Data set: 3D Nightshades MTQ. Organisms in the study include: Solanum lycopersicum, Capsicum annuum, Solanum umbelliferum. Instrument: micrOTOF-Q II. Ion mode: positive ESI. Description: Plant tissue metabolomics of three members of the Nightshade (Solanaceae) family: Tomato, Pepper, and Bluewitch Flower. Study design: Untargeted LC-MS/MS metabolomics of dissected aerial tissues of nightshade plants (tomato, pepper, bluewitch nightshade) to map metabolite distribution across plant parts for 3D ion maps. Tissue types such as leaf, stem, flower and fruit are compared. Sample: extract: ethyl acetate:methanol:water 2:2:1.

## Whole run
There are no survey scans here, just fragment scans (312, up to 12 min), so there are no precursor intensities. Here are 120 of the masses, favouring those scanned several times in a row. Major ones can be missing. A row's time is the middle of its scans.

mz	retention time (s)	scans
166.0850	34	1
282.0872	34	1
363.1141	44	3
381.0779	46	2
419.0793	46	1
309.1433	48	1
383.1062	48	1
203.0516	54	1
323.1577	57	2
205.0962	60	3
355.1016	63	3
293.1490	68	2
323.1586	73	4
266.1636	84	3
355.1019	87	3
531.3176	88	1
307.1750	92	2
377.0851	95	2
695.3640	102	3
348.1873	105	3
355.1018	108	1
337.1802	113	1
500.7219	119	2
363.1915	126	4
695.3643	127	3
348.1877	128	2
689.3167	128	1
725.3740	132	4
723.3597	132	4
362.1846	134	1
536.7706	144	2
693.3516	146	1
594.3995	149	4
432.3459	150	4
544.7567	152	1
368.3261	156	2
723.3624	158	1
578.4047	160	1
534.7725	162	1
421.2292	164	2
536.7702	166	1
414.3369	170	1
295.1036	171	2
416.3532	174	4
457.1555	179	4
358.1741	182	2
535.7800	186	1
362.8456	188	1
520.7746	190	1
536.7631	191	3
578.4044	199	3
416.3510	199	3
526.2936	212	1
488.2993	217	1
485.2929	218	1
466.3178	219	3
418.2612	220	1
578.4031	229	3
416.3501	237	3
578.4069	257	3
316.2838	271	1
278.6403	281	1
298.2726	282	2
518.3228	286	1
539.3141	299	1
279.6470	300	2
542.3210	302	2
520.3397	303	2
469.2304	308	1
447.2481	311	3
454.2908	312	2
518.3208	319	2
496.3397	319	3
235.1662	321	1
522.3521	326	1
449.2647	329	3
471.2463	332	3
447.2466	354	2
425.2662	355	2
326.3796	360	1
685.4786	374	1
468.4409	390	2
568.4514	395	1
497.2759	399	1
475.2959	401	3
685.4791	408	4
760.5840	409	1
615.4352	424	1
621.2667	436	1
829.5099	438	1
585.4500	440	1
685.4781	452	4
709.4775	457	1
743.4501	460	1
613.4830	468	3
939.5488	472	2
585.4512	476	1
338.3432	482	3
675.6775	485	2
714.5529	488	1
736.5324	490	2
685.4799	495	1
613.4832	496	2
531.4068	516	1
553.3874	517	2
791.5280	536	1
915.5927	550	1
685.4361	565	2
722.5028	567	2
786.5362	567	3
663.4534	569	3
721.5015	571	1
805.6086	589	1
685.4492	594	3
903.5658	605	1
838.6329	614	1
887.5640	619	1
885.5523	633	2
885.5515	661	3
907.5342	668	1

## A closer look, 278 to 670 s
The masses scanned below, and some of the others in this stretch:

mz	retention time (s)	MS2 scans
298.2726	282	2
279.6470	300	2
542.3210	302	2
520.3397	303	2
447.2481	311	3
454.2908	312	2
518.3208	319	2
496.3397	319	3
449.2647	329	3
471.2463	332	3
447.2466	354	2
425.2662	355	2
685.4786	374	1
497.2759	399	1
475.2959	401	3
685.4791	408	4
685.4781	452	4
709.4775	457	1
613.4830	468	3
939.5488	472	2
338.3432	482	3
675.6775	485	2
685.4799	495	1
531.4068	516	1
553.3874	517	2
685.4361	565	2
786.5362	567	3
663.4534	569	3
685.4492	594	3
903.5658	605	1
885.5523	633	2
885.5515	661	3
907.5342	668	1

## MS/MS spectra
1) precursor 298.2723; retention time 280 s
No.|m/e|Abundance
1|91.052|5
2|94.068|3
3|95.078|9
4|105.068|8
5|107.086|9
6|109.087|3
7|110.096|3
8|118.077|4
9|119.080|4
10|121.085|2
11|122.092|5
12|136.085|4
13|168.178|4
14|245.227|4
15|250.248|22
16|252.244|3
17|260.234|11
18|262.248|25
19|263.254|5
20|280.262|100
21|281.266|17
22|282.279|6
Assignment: Assigned product ions: 280.262 C18H34NO+, 107.086 C8H11+, 105.068 C8H9+. Tentatively the lipid SPB 18:2;O2 (C18H35NO2, [M+H]+). Estimated probability 0.60.

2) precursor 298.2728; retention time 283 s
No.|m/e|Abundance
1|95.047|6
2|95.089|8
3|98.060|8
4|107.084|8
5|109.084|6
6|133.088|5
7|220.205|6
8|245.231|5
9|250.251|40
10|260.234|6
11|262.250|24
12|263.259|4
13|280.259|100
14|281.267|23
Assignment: Tentatively the lipid SPB 18:2;O2 (C18H35NO2, [M+H]+). Estimated probability 0.61.

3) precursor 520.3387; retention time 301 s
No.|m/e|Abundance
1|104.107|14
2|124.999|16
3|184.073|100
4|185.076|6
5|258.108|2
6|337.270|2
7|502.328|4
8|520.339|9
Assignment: Ion C26H51NO7P+, likely [M+H]+ of C26H50NO7P; structure open. Estimated probability 0.98. Likely class: Glycerophospholipids.

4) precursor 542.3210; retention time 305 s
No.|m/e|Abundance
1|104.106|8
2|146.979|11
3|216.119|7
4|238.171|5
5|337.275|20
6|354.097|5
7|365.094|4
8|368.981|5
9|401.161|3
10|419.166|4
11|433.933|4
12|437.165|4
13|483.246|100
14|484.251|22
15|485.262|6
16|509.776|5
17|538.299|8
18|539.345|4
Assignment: Appears at about the same time as scan 3, and together they fit one molecule, C26H50NO7P, as [M+H]+ there and [M+Na]+ here. So this ion is probably C26H50NNaO7P+.

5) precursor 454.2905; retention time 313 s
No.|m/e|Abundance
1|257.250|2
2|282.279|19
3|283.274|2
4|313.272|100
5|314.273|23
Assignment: Tentatively the lipid LPE 16:0 (C21H44NO7P, [M+H]+). This scan alone may not settle the call. Estimated probability 0.51.

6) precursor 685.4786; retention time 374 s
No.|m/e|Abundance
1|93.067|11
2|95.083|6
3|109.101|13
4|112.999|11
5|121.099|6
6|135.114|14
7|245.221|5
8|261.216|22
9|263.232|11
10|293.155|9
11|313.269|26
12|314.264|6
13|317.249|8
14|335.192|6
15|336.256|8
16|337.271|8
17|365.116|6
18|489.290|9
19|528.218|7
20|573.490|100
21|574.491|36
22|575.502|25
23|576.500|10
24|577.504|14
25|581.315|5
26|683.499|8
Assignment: Fragments: 575.502 C37H67O4+, 573.490 C37H65O4+, 313.269 C19H37O3+. [M+H]+ of C38H69O8P; probably CCC=CCC=CCC=CCCCCCCCC(=O)OC(COC(=O)CCCCCCCCCCCCCCC)COP(=O)(O)OC or a near isomer. Estimated probability 0.85. Likely class: Glycerophospholipids.
Ranked candidates for C38H69O8P [M+H]+:
- CCC=CCC=CCC=CCCCCCCCC(=O)OC(COC(=O)CCCCCCCCCCCCCCC)COP(=O)(O)OC: 0.20
- CCCCC=CCCCCCCCC(=O)OCC(COP(=O)(O)OC)OC(=O)CCCCCCCCCC=CCC=CCCCCC: 0.08
- CCCCC=CCC=CCCCCCCCC(=O)OC(COC(=O)CCCCCCCC=CCCCCCCC)COP(=O)(O)OC: 0.04
- CCCCCC=CCCCCCCCC(=O)OCC(COP(=O)(O)OC)OC(=O)CCCCCCCC=CCC=CCCCCCC: 0.04
- CCC=CCC=CCC=CCCCCCCCC(=O)OCC(COP(=O)(O)OC)OC(=O)CCCCCCCCCCCCCCC (in silico): 0.03
- none of these: 0.61

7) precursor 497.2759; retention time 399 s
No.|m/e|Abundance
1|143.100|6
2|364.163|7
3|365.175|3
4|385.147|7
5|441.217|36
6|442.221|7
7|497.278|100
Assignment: [M+Na]+ of C28H43O4P; best candidate, uncertain: bis(2,4-ditert-butylphenyl) hydrogen phosphate, CC(C)(C)c1ccc(OP(=O)(O)Oc2ccc(C(C)(C)C)cc2C(C)(C)C)c(C(C)(C)C)c1. Estimated probability 0.52. Likely class: Organic phosphoric acids and derivatives. Another ion of the same compound would help confirm this.

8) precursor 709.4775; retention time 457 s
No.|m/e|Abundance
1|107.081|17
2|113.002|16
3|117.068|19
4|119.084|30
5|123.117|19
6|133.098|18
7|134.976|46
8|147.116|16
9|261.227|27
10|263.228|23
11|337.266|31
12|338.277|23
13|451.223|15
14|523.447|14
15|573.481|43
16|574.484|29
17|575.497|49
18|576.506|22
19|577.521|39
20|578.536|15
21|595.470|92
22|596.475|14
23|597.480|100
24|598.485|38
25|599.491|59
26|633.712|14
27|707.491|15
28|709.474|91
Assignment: Tentative composition C40H70O8P+. This scan alone may not settle the call. Estimated probability 0.59.
Ranked candidates for C40H69O8P [M+H]+:
- CCC=CCC=CCC=CCCCCCCCC(=O)OC(COC(=O)CCCCCCCC=CCC=CCCCCC)COP(=O)(O)OC: 0.11
- CCC=CCC=CCC=CCC=CCCCCCCCCC(=O)OC(COC(=O)CCCCCCCC=CCCCC)COP(=O)(O)OC: 0.08
- CCC=CCC=CCC=CCCCCCC(=O)OC(COC(=O)CCCCCCCCCC=CCC=CCCCCC)COP(=O)(O)OC: 0.03
- CCC=CCC=CCC=CCC=CCCCCC(=O)OC(COC(=O)CCCCCCCC=CCCCCCCCC)COP(=O)(O)OC: 0.03
- none of these: 0.75

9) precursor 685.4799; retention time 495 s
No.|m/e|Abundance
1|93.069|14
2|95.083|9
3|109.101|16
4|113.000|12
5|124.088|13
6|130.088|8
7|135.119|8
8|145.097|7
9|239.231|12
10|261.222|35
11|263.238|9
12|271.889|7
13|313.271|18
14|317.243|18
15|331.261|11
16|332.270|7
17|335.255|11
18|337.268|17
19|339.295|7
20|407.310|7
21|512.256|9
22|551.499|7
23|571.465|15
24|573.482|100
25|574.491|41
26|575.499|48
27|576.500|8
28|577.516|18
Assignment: Fragment formulas: 577.516 C37H69O4+, 575.499 C37H67O4+, 313.271 C19H37O3+, 261.222 C18H29O+. [M+H]+ of C38H69O8P; a weak lead is CCC=CCC=CCC=CCCCCCCCC(=O)OC(COC(=O)CCCCCCCCCCCCCCC)COP(=O)(O)OC or something close to it. Estimated probability 0.56. Likely class: Glycerophospholipids.

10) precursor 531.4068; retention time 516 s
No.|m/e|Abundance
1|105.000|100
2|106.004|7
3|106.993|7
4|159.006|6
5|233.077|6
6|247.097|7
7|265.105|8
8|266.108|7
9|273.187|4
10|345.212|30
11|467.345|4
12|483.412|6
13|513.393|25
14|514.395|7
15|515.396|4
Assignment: Assigned ions: 513.393 C30H57O4S+, 105.000 C3H5O2S+. [M+H]+ of C30H58O5S; probably CCCCCCCCCCCCOC(=O)CCSCCC(=O)OCCCCCCC(O)CCCCC or a near isomer. Estimated probability 0.80. Likely class: Carboxylic acids and derivatives.
Ranked candidates for C30H58O5S [M+H]+:
- CCCCCCCCCCCCOC(=O)CCSCCC(=O)OCCCCCCC(O)CCCCC: 0.26
- Didodecyl 3,3'-sulphinylbispropionate, CCCCCCCCCCCCOC(=O)CC[S+]([O-])CCC(=O)OCCCCCCCCCCCC: 0.09
- CCCCCCCCCCCCOC(=O)CCSCC(O)C(=O)OCCCCCCCCCCCC: 0.06
- CCCCCCCCCCCCOC(=O)CCSCCC(=O)OCC(O)CCCCCCCCCC (in silico): 0.05
- none of these: 0.54

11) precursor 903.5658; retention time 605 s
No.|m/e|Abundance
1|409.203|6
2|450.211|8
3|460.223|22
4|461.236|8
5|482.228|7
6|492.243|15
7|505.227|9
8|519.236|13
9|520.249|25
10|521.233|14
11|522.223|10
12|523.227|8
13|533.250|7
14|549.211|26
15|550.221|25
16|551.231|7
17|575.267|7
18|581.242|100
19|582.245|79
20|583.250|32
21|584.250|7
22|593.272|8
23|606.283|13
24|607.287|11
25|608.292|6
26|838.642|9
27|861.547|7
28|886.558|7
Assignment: Tentative composition C55H75N4O7+. The call may need more than this one scan. Estimated probability 0.52.

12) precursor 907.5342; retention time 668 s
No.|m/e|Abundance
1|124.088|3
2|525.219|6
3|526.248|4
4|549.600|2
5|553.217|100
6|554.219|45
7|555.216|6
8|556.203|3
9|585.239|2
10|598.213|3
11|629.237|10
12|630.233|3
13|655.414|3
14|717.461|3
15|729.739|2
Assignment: Ion C55H72N4NaO6+, likely [M+Na]+ of C55H72N4O6; structure open. Estimated probability 0.78. Likely class: Tetrapyrroles and derivatives. Another ion of the same compound would help confirm this.

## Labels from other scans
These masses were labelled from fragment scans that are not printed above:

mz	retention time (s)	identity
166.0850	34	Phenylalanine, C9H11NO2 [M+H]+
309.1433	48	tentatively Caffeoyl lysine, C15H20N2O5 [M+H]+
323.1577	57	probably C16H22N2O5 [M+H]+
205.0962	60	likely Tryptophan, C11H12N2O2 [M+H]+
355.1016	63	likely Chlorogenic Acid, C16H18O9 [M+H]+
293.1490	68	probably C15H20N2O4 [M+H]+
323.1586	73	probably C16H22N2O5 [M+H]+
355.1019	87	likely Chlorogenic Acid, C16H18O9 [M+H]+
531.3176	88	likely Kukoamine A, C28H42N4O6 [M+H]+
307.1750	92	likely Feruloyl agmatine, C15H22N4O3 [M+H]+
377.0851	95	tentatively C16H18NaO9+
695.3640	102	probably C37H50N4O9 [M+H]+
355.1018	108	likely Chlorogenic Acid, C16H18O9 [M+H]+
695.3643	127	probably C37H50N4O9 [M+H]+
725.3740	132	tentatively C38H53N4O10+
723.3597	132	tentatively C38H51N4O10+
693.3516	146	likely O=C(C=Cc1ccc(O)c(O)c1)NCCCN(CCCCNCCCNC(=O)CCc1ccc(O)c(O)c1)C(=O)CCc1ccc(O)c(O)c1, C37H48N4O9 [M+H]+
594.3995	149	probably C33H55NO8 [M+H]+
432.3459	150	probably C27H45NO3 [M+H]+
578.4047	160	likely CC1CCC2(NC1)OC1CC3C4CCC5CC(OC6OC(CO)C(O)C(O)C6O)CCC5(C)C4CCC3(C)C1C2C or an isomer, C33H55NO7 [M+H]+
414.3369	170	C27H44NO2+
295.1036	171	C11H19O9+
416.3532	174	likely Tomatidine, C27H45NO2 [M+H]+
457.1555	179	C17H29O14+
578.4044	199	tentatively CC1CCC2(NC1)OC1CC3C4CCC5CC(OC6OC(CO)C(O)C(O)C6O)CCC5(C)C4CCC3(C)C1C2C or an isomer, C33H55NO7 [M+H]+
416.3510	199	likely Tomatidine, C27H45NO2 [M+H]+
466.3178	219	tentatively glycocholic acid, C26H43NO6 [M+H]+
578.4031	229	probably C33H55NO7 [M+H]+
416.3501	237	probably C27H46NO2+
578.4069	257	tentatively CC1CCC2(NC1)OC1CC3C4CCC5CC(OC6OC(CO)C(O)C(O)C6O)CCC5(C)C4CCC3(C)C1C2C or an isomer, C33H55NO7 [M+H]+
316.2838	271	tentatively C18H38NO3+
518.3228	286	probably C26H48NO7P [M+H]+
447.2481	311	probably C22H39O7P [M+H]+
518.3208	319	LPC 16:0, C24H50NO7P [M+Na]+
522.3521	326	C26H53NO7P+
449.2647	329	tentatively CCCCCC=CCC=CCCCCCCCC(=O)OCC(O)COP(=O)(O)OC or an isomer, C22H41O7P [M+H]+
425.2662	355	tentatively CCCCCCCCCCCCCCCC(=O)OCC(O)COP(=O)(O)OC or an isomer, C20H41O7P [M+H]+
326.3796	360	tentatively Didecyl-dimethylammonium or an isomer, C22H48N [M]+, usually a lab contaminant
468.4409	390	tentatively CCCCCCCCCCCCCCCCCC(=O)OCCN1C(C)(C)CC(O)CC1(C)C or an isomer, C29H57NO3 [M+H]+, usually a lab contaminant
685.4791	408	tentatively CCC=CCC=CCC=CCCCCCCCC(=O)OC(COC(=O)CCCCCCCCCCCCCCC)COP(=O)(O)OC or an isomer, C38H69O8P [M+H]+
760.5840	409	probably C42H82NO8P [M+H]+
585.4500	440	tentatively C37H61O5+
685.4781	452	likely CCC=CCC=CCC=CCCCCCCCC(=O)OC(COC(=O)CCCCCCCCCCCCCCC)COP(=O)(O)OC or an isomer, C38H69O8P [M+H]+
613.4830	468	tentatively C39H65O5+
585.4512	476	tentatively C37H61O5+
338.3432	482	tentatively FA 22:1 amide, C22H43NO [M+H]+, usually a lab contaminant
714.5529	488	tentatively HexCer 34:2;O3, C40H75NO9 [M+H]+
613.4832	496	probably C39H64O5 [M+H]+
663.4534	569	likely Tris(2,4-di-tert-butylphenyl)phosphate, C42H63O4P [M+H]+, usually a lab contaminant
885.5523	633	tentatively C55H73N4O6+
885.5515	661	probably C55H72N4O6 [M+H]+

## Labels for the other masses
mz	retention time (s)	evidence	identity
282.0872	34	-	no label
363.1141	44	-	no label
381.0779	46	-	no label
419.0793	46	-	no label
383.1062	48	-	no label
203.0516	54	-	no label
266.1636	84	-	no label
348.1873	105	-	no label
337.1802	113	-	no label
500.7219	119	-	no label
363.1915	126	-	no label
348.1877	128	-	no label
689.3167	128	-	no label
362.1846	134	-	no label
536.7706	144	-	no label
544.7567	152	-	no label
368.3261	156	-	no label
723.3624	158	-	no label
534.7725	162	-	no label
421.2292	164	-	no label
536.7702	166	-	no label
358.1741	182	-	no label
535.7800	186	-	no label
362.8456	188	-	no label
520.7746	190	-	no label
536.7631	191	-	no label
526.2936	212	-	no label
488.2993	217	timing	probably [M+Na]+ of the molecule that gives 466.3178 (tentatively glycocholic acid)
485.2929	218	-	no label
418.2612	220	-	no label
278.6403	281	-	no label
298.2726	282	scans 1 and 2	tentatively SPB 18:2;O2, C18H35NO2 [M+H]+
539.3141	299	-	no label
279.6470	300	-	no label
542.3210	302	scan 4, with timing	probably [M+Na]+ of the molecule that gives 520.3397 (C26H50NO7P)
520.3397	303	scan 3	probably C26H50NO7P [M+H]+
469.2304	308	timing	probably [M+Na]+ of the molecule that gives 447.2481 (C22H39O7P)
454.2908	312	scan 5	tentatively LPE 16:0, C21H44NO7P [M+H]+
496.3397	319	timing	probably [M+H]+ of the molecule that gives 518.3208 (LPC 16:0)
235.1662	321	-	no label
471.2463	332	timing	probably [M+Na]+ of the molecule that gives 449.2647 (tentatively CCCCCC=CCC=CCCCCCCCC(=O)OCC(O)COP(=O)(O)OC or an isomer)
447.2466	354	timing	probably [M+Na]+ of the molecule that gives 425.2662 (tentatively CCCCCCCCCCCCCCCC(=O)OCC(O)COP(=O)(O)OC or an isomer)
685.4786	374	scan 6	likely CCC=CCC=CCC=CCCCCCCCC(=O)OC(COC(=O)CCCCCCCCCCCCCCC)COP(=O)(O)OC or an isomer, C38H69O8P [M+H]+
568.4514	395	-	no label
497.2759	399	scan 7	tentatively bis(2,4-ditert-butylphenyl) hydrogen phosphate, C28H43O4P [M+Na]+, usually a lab contaminant
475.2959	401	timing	probably [M+H]+ of the molecule that gives 497.2759 (C28H43O4P), usually a lab contaminant
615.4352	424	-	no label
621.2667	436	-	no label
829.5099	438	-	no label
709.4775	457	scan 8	tentatively C40H70O8P+
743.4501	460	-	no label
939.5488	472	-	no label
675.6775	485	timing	probably [2M+H]+ of the molecule that gives 338.3432 (tentatively FA 22:1 amide), usually a lab contaminant
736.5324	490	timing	probably [M+Na]+ of the molecule that gives 714.5529 (tentatively HexCer 34:2;O3)
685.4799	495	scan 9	tentatively CCC=CCC=CCC=CCCCCCCCC(=O)OC(COC(=O)CCCCCCCCCCCCCCC)COP(=O)(O)OC or an isomer, C38H69O8P [M+H]+
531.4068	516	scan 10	likely CCCCCCCCCCCCOC(=O)CCSCCC(=O)OCCCCCCC(O)CCCCC or an isomer, C30H58O5S [M+H]+, usually a lab contaminant
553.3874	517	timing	probably [M+Na]+ of the molecule that gives 531.4068 (likely CCCCCCCCCCCCOC(=O)CCSCCC(=O)OCCCCCCC(O)CCCCC or an isomer), usually a lab contaminant
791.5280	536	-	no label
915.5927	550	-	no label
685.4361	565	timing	probably [M+Na]+ of the molecule that gives 663.4534 (likely Tris(2,4-di-tert-butylphenyl)phosphate), usually a lab contaminant
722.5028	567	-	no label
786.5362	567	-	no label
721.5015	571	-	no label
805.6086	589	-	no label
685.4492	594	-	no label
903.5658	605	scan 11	tentatively C55H75N4O7+
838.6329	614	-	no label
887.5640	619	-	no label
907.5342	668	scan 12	probably C55H72N4O6 [M+Na]+

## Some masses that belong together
- At 219 s, 2 masses probably come from one molecule, tentatively glycocholic acid (C26H43NO6): 466.3178 [M+H]+ and 488.2993 [M+Na]+.
- At 303 s, 2 masses probably come from one molecule, C26H50NO7P: 520.3397 [M+H]+ and 542.3210 [M+Na]+.
- At 311 s, 2 masses probably come from one molecule, C22H39O7P: 447.2481 [M+H]+ and 469.2304 [M+Na]+.
- At 319 s, 2 masses probably come from one molecule, LPC 16:0 (C24H50NO7P): 518.3208 [M+Na]+ and 496.3397 [M+H]+.
- At 329 s, 2 masses probably come from one molecule, tentatively CCCCCC=CCC=CCCCCCCCC(=O)OCC(O)COP(=O)(O)OC or an isomer (C22H41O7P): 449.2647 [M+H]+ and 471.2463 [M+Na]+.
- At 355 s, 2 masses probably come from one molecule, tentatively CCCCCCCCCCCCCCCC(=O)OCC(O)COP(=O)(O)OC or an isomer (C20H41O7P): 425.2662 [M+H]+ and 447.2466 [M+Na]+.
- At 399 s, 2 masses probably come from one molecule, tentatively bis(2,4-ditert-butylphenyl) hydrogen phosphate (C28H43O4P), usually a lab contaminant: 497.2759 [M+Na]+ and 475.2959 [M+H]+.
- At 482 s, 2 masses probably come from one molecule, tentatively FA 22:1 amide (C22H43NO), usually a lab contaminant: 338.3432 [M+H]+ and 675.6775 [2M+H]+.
- At 488 s, 2 masses probably come from one molecule, tentatively HexCer 34:2;O3 (C40H75NO9): 714.5529 [M+H]+ and 736.5324 [M+Na]+.
- At 516 s, 2 masses probably come from one molecule, likely CCCCCCCCCCCCOC(=O)CCSCCC(=O)OCCCCCCC(O)CCCCC or an isomer (C30H58O5S), usually a lab contaminant: 531.4068 [M+H]+ and 553.3874 [M+Na]+.
- At 569 s, 2 masses probably come from one molecule, likely Tris(2,4-di-tert-butylphenyl)phosphate (C42H63O4P), usually a lab contaminant: 663.4534 [M+H]+ and 685.4361 [M+Na]+.